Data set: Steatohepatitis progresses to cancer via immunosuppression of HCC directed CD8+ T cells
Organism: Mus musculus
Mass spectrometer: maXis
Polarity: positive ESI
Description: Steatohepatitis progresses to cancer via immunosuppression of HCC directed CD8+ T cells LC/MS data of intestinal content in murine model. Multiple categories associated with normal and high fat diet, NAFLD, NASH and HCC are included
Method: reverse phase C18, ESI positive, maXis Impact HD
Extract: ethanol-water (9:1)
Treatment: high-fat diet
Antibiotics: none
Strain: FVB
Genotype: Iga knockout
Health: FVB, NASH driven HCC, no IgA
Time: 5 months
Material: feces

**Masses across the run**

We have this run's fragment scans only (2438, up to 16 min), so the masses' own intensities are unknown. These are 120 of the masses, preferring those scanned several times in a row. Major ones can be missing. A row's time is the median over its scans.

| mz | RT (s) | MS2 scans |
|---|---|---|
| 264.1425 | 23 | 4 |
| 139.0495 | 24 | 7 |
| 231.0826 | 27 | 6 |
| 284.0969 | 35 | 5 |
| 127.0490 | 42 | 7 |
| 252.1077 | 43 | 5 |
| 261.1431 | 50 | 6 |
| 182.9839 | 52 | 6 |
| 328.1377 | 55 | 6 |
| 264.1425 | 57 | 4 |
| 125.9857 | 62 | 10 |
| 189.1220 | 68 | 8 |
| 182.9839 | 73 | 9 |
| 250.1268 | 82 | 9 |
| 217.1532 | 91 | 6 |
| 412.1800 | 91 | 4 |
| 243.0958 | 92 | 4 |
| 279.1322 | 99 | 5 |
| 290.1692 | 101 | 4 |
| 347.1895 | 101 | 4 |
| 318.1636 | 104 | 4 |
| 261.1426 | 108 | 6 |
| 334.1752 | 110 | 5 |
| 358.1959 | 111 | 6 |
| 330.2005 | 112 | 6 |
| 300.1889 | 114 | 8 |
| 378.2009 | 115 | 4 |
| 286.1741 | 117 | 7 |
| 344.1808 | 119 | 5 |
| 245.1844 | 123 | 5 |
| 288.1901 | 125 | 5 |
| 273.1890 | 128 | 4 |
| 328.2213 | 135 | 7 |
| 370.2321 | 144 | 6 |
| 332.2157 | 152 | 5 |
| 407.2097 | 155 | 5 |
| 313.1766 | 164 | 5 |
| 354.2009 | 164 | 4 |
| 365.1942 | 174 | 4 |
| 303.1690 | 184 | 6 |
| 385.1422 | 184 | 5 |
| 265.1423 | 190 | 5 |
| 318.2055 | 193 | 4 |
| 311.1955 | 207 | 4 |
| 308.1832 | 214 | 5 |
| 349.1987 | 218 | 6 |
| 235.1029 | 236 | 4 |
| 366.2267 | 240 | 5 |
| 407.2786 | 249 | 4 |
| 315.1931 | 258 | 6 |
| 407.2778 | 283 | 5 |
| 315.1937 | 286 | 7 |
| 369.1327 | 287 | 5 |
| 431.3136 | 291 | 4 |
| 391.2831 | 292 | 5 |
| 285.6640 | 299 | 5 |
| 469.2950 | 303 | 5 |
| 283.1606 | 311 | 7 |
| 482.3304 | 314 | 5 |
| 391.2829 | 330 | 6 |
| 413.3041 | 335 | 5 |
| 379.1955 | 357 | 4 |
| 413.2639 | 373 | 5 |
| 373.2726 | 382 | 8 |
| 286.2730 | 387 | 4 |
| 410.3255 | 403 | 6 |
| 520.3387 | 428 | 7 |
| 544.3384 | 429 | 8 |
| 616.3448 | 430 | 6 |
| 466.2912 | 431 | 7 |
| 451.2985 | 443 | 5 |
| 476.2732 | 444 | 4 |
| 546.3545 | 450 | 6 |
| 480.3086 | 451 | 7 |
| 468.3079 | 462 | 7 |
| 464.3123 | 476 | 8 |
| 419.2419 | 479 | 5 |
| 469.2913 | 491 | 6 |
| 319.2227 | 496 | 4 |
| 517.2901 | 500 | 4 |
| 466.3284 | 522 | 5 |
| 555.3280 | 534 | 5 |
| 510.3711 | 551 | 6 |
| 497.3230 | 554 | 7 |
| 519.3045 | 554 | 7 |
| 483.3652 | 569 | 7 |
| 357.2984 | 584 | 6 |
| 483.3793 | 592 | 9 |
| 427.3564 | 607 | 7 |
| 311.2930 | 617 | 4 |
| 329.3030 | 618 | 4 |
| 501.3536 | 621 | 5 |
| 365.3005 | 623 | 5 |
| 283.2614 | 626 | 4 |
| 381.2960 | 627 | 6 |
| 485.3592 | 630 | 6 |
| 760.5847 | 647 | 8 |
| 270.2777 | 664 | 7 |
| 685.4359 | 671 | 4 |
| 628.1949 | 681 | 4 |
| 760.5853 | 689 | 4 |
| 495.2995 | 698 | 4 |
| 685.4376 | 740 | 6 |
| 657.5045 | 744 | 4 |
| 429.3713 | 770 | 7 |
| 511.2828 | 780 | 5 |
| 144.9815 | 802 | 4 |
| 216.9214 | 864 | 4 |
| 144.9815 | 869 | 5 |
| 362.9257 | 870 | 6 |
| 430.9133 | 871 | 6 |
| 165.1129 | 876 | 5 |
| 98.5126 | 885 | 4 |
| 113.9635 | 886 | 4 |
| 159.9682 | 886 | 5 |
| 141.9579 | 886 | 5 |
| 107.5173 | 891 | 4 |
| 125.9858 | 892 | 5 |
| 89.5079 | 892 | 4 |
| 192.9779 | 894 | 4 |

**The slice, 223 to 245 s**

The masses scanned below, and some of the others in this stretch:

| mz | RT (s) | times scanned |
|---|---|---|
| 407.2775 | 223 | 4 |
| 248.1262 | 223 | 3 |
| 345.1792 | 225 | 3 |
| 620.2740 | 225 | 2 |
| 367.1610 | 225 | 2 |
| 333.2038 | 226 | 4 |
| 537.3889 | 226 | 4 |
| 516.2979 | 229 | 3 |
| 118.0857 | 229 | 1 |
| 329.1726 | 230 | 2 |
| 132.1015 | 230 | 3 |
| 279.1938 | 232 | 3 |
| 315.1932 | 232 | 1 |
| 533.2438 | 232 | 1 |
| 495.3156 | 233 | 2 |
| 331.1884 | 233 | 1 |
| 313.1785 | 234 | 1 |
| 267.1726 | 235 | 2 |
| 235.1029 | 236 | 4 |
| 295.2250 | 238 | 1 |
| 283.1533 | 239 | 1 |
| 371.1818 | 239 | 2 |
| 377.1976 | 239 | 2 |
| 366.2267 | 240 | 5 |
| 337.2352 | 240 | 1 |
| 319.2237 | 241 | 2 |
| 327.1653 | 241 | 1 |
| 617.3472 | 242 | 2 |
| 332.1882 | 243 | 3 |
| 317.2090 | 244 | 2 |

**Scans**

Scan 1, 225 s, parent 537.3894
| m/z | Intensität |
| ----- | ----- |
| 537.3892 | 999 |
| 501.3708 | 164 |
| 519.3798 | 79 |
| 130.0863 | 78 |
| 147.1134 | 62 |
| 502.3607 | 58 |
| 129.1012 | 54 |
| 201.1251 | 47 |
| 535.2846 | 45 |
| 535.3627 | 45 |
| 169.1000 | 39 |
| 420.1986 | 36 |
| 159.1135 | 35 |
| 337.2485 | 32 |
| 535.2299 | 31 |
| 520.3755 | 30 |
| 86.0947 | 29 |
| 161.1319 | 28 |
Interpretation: Ion formula probably C30H53N2O6+. Likely class: Steroids and steroid derivatives.
Peak formulas, by exact mass: 537.3892: C30H53N2O6+ (precursor); 519.3798: C30H51N2O5+ loss of H2O; 501.3708: C30H49N2O4+ loss of 2 H2O; 337.2485: C19H33N2O3+; 201.1251: C14H17O+; 169.1000: C13H13+; 161.1319: C12H17+; 159.1135: C7H15N2O2+; 147.1134: C6H15N2O2+; 130.0863: C6H12NO2+; 129.1012: C6H13N2O+; 86.0947: C5H12N+
Possible structures for C30H52N2O6 [M+H]+ (probability): CC(CCC(=O)NCCCCC(N)C(=O)O)C1CCC2C3C(O)C(O)C4CC(O)CCC4(C)C3CCC12C (in silico) (11%); Lys-bMCA, CC(CCC(=O)NC(CCCCN)C(=O)O)C1CCC2C3C(O)C(O)C4CC(O)CCC4(C)C3CCC12C (in silico) (4%); not listed (85%)

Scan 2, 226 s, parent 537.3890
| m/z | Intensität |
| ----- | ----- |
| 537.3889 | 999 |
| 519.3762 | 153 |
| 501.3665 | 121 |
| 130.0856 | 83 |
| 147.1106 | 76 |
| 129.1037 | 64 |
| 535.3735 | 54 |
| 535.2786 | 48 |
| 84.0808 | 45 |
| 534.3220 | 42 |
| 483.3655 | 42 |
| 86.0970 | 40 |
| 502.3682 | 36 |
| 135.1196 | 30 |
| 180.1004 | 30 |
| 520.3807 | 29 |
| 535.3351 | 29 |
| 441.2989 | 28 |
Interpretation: Ion formula C30H53N2O6+; adduct and structure open.

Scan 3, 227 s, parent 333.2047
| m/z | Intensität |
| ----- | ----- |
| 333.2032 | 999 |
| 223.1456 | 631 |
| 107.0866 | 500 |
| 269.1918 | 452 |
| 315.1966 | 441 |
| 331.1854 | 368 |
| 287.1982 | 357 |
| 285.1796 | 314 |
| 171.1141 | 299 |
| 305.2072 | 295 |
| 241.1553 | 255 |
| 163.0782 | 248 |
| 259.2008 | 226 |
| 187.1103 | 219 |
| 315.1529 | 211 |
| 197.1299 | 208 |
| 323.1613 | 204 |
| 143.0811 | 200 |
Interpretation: Likely formula C20H28O4 ([M+H]+, ion C20H29O4+).

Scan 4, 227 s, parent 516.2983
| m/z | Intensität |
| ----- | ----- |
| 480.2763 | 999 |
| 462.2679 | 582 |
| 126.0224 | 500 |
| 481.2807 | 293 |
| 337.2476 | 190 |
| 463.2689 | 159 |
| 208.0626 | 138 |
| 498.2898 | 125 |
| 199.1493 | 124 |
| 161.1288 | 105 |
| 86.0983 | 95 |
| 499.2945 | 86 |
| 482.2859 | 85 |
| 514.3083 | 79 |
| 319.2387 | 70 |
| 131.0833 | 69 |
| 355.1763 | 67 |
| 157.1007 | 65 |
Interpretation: Tentatively taurohyocholic acid, CC(CCC(=O)NCCS(=O)(=O)O)C1CCC2C3C(O)C(O)C4CC(O)CCC4(C)C3CCC12C (C26H45NO7S, [M+H]+). Likely class: Steroids and steroid derivatives.
Peak formulas, by exact mass: 498.2898: C26H44NO6S+ loss of H2O; 480.2763: C26H42NO5S+ loss of 2 H2O; 462.2679: C26H40NO4S+ loss of 3 H2O; 319.2387: C24H31+; 208.0626: C7H14NO4S+; 157.1007: C12H13+; 126.0224: C2H8NO3S+
Possible structures for C26H45NO7S [M+H]+ (probability): taurohyocholic acid, CC(CCC(=O)NCCS(=O)(=O)O)C1CCC2C3C(O)C(O)C4CC(O)CCC4(C)C3CCC12C (55%); CC(CCC(=O)NCCS(=O)(=O)O)C1CCC2C3CC(O)C4CC(O)CCC4(C)C3CC(O)C12C (7%); CC(CCC(=O)NCCS(=O)(=O)O)C1CCC2C3(O)CCC4CC(O)CCC4(C)C3CC(O)C12C (5%); not listed (33%)

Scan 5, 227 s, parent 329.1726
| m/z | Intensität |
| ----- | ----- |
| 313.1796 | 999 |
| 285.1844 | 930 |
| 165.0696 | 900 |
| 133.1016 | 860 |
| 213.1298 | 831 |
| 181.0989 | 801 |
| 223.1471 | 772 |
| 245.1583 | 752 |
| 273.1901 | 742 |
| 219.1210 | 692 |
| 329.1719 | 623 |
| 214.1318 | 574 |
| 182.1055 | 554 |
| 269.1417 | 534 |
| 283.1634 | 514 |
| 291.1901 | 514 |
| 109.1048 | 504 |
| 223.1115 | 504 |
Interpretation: Ion formula probably C20H25O4+. Much of the strong signal is not assigned to this ion.

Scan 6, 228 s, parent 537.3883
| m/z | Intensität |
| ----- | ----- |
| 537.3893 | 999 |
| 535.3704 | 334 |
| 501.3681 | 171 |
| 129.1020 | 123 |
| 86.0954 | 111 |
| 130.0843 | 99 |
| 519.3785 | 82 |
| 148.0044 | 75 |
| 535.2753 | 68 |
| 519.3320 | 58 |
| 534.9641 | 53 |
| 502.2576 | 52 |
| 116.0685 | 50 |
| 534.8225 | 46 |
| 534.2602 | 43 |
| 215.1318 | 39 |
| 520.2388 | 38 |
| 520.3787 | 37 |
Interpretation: Ion formula probably C30H53N2O6+.

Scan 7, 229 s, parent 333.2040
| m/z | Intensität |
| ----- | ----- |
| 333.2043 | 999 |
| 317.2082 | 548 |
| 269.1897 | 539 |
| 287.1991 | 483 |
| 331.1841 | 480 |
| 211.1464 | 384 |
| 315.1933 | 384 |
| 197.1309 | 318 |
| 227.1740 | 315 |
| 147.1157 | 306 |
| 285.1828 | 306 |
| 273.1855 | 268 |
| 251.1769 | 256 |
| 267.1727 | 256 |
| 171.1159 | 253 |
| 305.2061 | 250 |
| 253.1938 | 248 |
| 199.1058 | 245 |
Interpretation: Ion formula C20H29O4+; adduct and structure open.
Peak formulas, by exact mass: 333.2043: C20H29O4+ (precursor); 315.1933: C20H27O3+ loss of H2O; 287.1991: C19H27O2+ loss of CH2O2; 285.1828: C19H25O2+ loss of CH4O2; 273.1855: C18H25O2+ loss of C2H4O2; 269.1897: C19H25O+ loss of CH2O2 + H2O; 267.1727: C19H23O+; 253.1938: C19H25+ loss of CH4O4; 251.1769: C19H23+; 211.1464: C16H19+; 197.1309: C15H17+; 171.1159: C13H15+; 147.1157: C11H15+

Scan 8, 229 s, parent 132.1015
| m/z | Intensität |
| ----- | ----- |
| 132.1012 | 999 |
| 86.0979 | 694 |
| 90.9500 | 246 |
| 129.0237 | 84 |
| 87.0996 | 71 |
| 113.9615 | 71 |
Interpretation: Ion formula C6H14NO2+; adduct and structure open. A better scan would help confirm this.

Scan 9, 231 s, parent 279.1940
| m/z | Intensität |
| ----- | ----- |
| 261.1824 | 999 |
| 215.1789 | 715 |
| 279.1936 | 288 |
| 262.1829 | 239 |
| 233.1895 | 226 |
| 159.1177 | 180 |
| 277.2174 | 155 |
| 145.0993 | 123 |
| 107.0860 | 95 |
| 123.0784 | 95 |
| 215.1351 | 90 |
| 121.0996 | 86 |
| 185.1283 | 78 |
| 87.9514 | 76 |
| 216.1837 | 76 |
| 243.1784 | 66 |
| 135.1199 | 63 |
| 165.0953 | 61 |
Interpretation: Likely formula C17H26O3 ([M+H]+, ion C17H27O3+).
Peak formulas, by exact mass: 279.1936: C17H27O3+ (precursor); 261.1824: C17H25O2+ loss of H2O; 233.1895: C16H25O+ loss of CH2O2; 215.1789: C16H23+ loss of CH2O2 + H2O; 159.1177: C12H15+; 145.0993: C11H13+; 123.0784: C8H11O+; 121.0996: C9H13+; 107.0860: C8H11+
Possible structures for C17H26O3 [M+H]+ (probability): CC1OC(=O)C=C2C(O)CC3C(C)(C)CCCC3(C)C21 (14%); not listed (86%)

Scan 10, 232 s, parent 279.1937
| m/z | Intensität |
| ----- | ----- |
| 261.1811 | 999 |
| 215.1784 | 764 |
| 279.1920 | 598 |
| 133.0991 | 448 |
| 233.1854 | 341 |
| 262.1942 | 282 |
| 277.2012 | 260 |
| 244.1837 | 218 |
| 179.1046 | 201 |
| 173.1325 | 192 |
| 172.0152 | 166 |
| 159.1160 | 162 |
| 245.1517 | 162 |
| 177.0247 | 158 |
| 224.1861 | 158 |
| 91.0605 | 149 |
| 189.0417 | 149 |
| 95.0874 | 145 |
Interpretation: Ion formula C17H27O3+; adduct and structure open.

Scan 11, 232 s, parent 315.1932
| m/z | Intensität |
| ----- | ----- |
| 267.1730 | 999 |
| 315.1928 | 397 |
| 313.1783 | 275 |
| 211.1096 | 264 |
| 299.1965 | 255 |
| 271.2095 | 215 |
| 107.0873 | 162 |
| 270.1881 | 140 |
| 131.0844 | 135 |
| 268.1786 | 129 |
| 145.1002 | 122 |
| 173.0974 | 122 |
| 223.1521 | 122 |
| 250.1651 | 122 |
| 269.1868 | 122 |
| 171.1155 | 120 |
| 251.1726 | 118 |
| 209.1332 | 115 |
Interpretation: Likely formula C20H26O3 ([M+H]+, ion C20H27O3+).

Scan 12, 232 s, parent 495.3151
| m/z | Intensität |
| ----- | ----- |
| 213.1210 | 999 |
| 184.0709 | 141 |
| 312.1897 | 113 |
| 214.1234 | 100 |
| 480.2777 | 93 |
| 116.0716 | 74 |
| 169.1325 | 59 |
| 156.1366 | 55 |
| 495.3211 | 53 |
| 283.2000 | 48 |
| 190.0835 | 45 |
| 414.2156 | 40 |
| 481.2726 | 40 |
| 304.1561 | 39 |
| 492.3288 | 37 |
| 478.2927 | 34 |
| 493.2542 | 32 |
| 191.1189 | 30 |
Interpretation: Ion formula probably C25H43N4O6+.
Peak formulas, by exact mass: 495.3211: C25H43N4O6+ (precursor); 312.1897: C15H26N3O4+; 283.2000: C15H27N2O3+; 213.1210: C10H17N2O3+; 184.0709: C7H10N3O3+; 169.1325: C9H17N2O+; 116.0716: C5H10NO2+

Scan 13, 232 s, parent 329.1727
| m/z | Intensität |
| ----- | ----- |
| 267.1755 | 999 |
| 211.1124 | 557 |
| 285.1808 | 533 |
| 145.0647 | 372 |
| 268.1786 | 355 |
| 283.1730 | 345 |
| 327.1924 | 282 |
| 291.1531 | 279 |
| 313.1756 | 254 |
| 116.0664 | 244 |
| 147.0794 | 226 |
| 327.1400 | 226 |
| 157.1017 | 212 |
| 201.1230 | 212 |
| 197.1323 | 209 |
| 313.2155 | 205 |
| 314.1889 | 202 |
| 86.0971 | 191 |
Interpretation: Precursor loses C5H8O4 to 197.1323. Fragments with one fitting formula: 86.0971 C5H12N+. No confident formula. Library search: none.

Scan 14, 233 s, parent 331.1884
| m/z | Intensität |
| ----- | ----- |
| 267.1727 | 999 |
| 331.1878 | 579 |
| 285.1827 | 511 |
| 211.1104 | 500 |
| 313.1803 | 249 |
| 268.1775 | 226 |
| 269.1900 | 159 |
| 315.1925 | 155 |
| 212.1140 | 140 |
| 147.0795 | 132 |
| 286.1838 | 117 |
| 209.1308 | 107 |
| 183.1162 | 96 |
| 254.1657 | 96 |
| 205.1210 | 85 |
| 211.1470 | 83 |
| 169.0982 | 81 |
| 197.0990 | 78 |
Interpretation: Ion formula C20H27O4+; adduct and structure open. Likely class: Prenol lipids.
Peak formulas, by exact mass: 331.1878: C20H27O4+ (precursor); 313.1803: C20H25O3+ loss of H2O; 285.1827: C19H25O2+ loss of CH2O2; 269.1900: C19H25O+ loss of CH2O3; 267.1727: C19H23O+ loss of CH2O2 + H2O; 211.1470: C16H19+; 211.1104: C15H15O+; 209.1308: C16H17+; 205.1210: C13H17O2+; 183.1162: C14H15+; 147.0795: C10H11O+

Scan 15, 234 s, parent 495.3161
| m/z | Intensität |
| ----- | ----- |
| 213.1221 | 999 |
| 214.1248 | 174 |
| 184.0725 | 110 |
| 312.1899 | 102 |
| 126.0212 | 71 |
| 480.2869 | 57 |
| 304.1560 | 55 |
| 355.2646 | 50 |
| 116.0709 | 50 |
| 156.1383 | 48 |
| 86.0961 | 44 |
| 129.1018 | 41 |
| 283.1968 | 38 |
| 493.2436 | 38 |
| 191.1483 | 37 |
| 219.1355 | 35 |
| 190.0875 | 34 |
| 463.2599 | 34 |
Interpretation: Ion formula probably C25H43N4O6+.
Peak formulas, by exact mass: 312.1899: C15H26N3O4+; 304.1560: C17H22NO4+; 213.1221: C10H17N2O3+; 156.1383: C9H18NO+; 129.1018: C6H13N2O+; 116.0709: C5H10NO2+; 86.0961: C5H12N+

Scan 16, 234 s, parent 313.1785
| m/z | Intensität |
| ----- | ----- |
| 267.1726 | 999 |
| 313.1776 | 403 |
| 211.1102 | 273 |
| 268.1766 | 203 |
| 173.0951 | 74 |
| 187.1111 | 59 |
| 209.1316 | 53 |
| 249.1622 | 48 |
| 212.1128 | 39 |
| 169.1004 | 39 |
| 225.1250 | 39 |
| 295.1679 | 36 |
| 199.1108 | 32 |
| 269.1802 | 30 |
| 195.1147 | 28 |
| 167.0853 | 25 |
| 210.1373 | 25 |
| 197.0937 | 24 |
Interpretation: Ion formula C20H25O3+; adduct and structure open.
Peak formulas, by exact mass: 313.1776: C20H25O3+ (precursor); 267.1726: C19H23O+ loss of CH2O2; 249.1622: C19H21+ loss of CH2O2 + H2O; 211.1102: C15H15O+; 209.1316: C16H17+; 187.1111: C13H15O+; 173.0951: C12H13O+

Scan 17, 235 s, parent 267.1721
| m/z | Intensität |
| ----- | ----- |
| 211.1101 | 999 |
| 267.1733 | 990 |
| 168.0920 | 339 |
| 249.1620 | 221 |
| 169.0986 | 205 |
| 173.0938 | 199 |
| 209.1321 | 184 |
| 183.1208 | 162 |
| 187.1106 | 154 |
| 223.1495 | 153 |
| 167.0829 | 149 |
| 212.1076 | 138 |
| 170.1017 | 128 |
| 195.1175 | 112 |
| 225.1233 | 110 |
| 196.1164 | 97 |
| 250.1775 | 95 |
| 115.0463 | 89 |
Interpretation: Ion formula probably C19H23O+.
Peak formulas, by exact mass: 267.1733: C19H23O+ (precursor); 249.1620: C19H21+ loss of H2O; 223.1495: C17H19+ loss of C2H4O; 211.1101: C15H15O+ loss of C4H8; 209.1321: C16H17+ loss of C3H6O; 195.1175: C15H15+ loss of C4H8O; 187.1106: C13H15O+ loss of C6H8; 173.0938: C12H13O+ loss of C7H10
Possible structures (probability): Methyltrienolone, CC1(O)CCC2C3CCC4=CC(=O)CCC4=C3C=CC21C as [M+H-H2O]+ (7%); CC(C)=C(C)C12CCC(=O)C(C)=C1c1ccccc1C2 as [M+H]+ (4%); CC1CC=C2C3=C(CCC21)C1(C)CCC(=O)C=C1C=C3 as [M+H]+ (3%); not listed (86%)

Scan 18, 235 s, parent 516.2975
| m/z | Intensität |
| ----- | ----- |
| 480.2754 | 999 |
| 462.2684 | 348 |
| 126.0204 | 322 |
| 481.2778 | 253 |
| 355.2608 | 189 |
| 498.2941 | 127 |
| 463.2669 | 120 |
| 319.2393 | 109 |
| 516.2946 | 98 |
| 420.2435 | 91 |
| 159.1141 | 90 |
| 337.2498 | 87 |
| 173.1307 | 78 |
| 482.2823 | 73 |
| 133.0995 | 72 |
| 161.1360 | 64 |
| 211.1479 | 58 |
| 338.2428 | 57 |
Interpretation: C26H45NO7S, [M+H]+: taurohyocholic acid or an isomer (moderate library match). CC(CCC(=O)NCCS(=O)(=O)O)C1CCC2C3C(O)C(O)C4CC(O)CCC4(C)C3CCC12C Alternative with the same formula: Taurocholic acid (CC(CCC(=O)NCCS(=O)(=O)O)C1CCC2C3C(O)CC4CC(O)CCC4(C)C3CC(O)C12C). Belongs to Lipids and lipid-like molecules > Steroids and steroid derivatives.
Peak formulas, by exact mass: 516.2946: C26H46NO7S+ (precursor); 480.2754: C26H42NO5S+ loss of 2 H2O; 463.2669: C23H43O7S+ loss of C3H3N; 462.2684: C26H40NO4S+ loss of 3 H2O; 355.2608: C24H35O2+; 337.2498: C24H33O+; 319.2393: C24H31+; 126.0204: C2H8NO3S+

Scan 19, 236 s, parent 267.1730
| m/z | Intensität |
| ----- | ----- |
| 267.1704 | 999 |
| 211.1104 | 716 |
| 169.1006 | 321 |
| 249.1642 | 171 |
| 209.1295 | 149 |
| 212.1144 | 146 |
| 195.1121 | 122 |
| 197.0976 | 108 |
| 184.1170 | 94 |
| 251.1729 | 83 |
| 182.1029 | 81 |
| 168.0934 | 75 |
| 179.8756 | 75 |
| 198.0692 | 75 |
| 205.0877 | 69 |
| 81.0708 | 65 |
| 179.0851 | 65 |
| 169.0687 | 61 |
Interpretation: Ion formula probably C19H23O+.
Peak formulas, by exact mass: 267.1704: C19H23O+ (precursor); 249.1642: C19H21+ loss of H2O; 211.1104: C15H15O+ loss of C4H8; 179.0851: C14H11+ loss of C5H12O; 169.1006: C13H13+ loss of C6H10O; 81.0708: C6H9+
Possible structures (probability): Methyltrienolone, CC1(O)CCC2C3CCC4=CC(=O)CCC4=C3C=CC21C as [M+H-H2O]+ (26%); CC1CC=C2C3=C(CCC21)C1(C)CCC(=O)C=C1C=C3 as [M+H]+ (7%); C=CC(O)=C(C=CC)c1cccc(C=CC)c1C=CC as [M+H]+ (4%); not listed (63%)

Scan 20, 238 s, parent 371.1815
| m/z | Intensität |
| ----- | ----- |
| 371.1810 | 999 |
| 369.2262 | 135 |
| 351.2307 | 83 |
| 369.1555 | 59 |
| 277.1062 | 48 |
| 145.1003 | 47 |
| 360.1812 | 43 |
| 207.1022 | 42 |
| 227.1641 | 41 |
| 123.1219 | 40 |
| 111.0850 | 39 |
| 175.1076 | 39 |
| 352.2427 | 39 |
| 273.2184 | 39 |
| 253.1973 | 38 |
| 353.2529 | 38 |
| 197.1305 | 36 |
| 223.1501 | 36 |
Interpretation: Ion formula C20H28NaO5+; adduct and structure open. This ion alone may not settle the call.

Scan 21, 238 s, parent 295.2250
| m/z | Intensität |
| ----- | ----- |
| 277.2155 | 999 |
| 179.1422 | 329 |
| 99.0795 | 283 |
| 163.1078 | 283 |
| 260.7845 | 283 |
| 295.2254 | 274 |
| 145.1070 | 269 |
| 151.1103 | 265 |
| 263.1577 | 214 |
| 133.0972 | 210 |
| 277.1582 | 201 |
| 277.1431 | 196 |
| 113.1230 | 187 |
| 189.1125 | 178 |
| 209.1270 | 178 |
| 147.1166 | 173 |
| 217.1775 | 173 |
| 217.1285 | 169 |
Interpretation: Ion formula C18H31O3+; adduct and structure open. Much of the strong signal is not assigned to this ion.

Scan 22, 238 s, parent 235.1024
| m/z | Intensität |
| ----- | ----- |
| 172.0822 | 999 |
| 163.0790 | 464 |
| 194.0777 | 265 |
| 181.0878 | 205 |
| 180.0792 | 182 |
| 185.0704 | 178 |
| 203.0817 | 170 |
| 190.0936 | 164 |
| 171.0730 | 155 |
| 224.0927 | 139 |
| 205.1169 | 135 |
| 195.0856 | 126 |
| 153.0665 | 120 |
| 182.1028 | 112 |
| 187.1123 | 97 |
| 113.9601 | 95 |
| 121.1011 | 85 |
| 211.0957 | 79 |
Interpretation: No confident formula. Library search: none.

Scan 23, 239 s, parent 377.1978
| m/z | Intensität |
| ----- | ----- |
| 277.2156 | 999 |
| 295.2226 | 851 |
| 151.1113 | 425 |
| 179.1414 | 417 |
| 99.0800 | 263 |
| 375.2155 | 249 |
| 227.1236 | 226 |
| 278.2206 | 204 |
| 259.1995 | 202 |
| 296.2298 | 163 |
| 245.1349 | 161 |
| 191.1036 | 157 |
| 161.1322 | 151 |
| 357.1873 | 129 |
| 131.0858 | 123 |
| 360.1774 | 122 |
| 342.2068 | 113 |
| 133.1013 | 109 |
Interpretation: Fragments with one fitting formula: 161.1322 C12H17+, 133.1013 C10H13+, 131.0858 C10H11+. No confident formula. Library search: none.

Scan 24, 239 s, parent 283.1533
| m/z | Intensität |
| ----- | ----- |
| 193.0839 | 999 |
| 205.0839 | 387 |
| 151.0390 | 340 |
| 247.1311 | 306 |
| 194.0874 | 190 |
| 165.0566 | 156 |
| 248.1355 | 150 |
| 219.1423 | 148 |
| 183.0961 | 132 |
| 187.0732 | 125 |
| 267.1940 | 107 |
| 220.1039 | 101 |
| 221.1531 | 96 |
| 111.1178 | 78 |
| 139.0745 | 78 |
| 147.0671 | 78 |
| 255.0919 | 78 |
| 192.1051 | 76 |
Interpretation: Likely formula C15H22O5 ([M+H]+, ion C15H23O5+).
Peak formulas, by exact mass: 247.1311: C15H19O3+ loss of 2 H2O; 221.1531: C14H21O2+ loss of CH2O3; 205.0839: C12H13O3+; 193.0839: C11H13O3+ loss of C4H10O2; 187.0732: C12H11O2+; 151.0390: C8H7O3+; 139.0745: C8H11O2+; 111.1178: C8H15+

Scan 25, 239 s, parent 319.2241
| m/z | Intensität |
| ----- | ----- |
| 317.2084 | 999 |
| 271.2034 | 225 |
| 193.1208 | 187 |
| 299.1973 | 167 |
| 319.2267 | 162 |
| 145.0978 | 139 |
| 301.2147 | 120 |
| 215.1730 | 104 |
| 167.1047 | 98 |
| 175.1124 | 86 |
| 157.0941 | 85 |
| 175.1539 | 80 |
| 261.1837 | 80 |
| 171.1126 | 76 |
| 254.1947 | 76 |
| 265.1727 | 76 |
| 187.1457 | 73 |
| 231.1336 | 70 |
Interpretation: Ion formula probably C20H31O3+.

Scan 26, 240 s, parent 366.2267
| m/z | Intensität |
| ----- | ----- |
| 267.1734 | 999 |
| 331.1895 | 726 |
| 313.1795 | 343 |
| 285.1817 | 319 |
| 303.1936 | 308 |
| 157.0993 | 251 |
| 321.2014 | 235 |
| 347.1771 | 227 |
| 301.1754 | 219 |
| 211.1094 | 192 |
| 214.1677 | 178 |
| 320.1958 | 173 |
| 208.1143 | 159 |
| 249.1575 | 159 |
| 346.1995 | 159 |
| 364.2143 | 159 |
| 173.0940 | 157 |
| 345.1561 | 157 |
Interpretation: Ion formula probably C20H32NO5+.
Peak formulas, by exact mass: 331.1895: C20H27O4+ loss of H2O + NH3; 313.1795: C20H25O3+ loss of 2 H2O + NH3; 303.1936: C19H27O3+ loss of CH5NO2; 285.1817: C19H25O2+; 267.1734: C19H23O+; 173.0940: C12H13O+; 157.0993: C12H13+

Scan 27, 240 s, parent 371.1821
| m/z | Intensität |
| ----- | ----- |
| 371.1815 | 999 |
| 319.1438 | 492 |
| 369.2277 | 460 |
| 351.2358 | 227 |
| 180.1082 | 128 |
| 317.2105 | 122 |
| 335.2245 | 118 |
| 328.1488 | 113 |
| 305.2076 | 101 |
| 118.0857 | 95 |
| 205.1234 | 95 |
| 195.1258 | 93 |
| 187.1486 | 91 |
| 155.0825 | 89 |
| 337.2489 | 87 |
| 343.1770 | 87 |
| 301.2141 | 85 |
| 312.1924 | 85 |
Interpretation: Ion formula probably C20H28NaO5+. A better scan would help confirm this. Much of the strong signal is not assigned to this ion.

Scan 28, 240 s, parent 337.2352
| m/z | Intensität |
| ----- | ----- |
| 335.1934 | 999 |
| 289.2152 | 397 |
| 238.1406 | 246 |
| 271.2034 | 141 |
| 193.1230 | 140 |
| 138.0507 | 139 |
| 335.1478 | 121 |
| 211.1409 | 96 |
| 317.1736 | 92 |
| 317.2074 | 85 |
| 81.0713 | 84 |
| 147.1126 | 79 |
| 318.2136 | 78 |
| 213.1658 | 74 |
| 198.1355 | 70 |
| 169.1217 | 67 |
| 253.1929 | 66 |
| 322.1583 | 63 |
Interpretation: Ion formula probably C20H33O4+. Much of the strong signal is not assigned to this ion.

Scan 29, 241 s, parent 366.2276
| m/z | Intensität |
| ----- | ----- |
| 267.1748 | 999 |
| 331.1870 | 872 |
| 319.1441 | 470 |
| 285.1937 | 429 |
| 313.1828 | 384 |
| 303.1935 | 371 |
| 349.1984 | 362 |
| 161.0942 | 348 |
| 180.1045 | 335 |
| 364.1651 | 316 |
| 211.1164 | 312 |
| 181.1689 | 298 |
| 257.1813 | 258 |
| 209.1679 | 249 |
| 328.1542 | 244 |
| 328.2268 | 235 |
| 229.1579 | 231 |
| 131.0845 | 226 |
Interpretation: Ion formula probably C20H32NO5+.

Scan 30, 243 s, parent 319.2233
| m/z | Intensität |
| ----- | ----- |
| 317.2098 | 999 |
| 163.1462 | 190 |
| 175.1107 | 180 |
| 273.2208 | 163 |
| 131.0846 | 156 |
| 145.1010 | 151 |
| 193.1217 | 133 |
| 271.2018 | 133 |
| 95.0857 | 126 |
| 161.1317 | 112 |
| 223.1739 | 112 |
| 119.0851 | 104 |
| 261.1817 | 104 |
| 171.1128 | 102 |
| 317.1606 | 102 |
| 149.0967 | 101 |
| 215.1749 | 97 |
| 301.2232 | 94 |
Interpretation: Ion formula probably C20H31O3+.
Peak formulas, by exact mass: 273.2208: C19H29O+ loss of CH2O2; 261.1817: C17H25O2+ loss of C3H6O; 193.1217: C12H17O2+; 175.1107: C12H15O+; 163.1462: C12H19+; 161.1317: C12H17+; 149.0967: C10H13O+; 145.1010: C11H13+; 131.0846: C10H11+; 119.0851: C9H11+; 95.0857: C7H11+

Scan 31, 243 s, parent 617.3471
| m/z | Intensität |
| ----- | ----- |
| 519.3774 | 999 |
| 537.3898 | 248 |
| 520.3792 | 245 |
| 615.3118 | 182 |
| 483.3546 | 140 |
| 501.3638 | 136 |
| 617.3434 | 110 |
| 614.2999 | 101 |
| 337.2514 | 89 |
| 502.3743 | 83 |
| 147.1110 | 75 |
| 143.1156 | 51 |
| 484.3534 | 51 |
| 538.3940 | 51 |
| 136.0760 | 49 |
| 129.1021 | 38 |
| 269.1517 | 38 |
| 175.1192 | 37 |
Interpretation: Likely formula C30H52N2O9S ([M+H]+, ion C30H53N2O9S+). Likely class: Steroids and steroid derivatives.
Peak formulas, by exact mass: 617.3434: C30H53N2O9S+ (precursor); 537.3898: C30H53N2O6+ loss of SO3; 519.3774: C30H51N2O5+ loss of H2O4S; 502.3743: C27H52NO7+; 147.1110: C6H15N2O2+; 136.0760: C8H10NO+
Possible structures for C30H52N2O9S [M+H]+ (probability): CC(CCC(=O)NC(CCCCN)C(=O)O)C1CCC2C3C(O)CC4CC(OS(=O)(=O)O)CCC4(C)C3CC(O)C12C (in silico) (11%); not listed (89%)

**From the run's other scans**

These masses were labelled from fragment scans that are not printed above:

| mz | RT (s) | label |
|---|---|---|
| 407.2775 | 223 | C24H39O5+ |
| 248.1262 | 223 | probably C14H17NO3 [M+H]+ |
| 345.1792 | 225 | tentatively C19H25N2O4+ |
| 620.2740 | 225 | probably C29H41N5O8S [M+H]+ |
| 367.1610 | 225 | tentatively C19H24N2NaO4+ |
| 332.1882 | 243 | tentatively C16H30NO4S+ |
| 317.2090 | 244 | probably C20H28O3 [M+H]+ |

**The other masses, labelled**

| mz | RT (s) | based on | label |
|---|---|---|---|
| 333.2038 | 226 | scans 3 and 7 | probably C20H28O4 [M+H]+ |
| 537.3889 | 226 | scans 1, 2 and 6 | tentatively C30H53N2O6+ |
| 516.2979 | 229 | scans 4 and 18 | tentatively taurohyocholic acid, C26H45NO7S [M+H]+ |
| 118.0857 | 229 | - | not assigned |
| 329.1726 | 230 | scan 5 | tentatively C20H25O4+ (the spectrum may be mixed) |
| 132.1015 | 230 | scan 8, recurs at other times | probably C6H14NO2+ (perhaps background, or a peak's tail) |
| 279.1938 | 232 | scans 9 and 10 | probably C17H26O3 [M+H]+ |
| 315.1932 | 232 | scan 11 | probably C20H26O3 [M+H]+ |
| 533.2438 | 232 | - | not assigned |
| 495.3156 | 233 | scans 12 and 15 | tentatively C25H43N4O6+ |
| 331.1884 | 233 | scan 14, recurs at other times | C20H27O4+ (perhaps background, or a peak's tail) |
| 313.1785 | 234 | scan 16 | C20H25O3+ |
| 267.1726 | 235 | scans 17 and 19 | tentatively C19H23O+ |
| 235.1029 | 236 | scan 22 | not assigned |
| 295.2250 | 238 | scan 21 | probably C18H31O3+ (the spectrum may be mixed) |
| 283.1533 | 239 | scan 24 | probably C15H22O5 [M+H]+ |
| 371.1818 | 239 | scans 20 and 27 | probably C20H28NaO5+ |
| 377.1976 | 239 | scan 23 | not assigned |
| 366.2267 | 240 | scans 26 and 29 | tentatively C20H32NO5+ |
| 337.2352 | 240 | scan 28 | tentatively C20H33O4+ (the spectrum may be mixed) |
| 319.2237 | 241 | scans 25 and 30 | tentatively C20H31O3+ |
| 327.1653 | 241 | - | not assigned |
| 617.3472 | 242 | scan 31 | probably C30H52N2O9S [M+H]+ |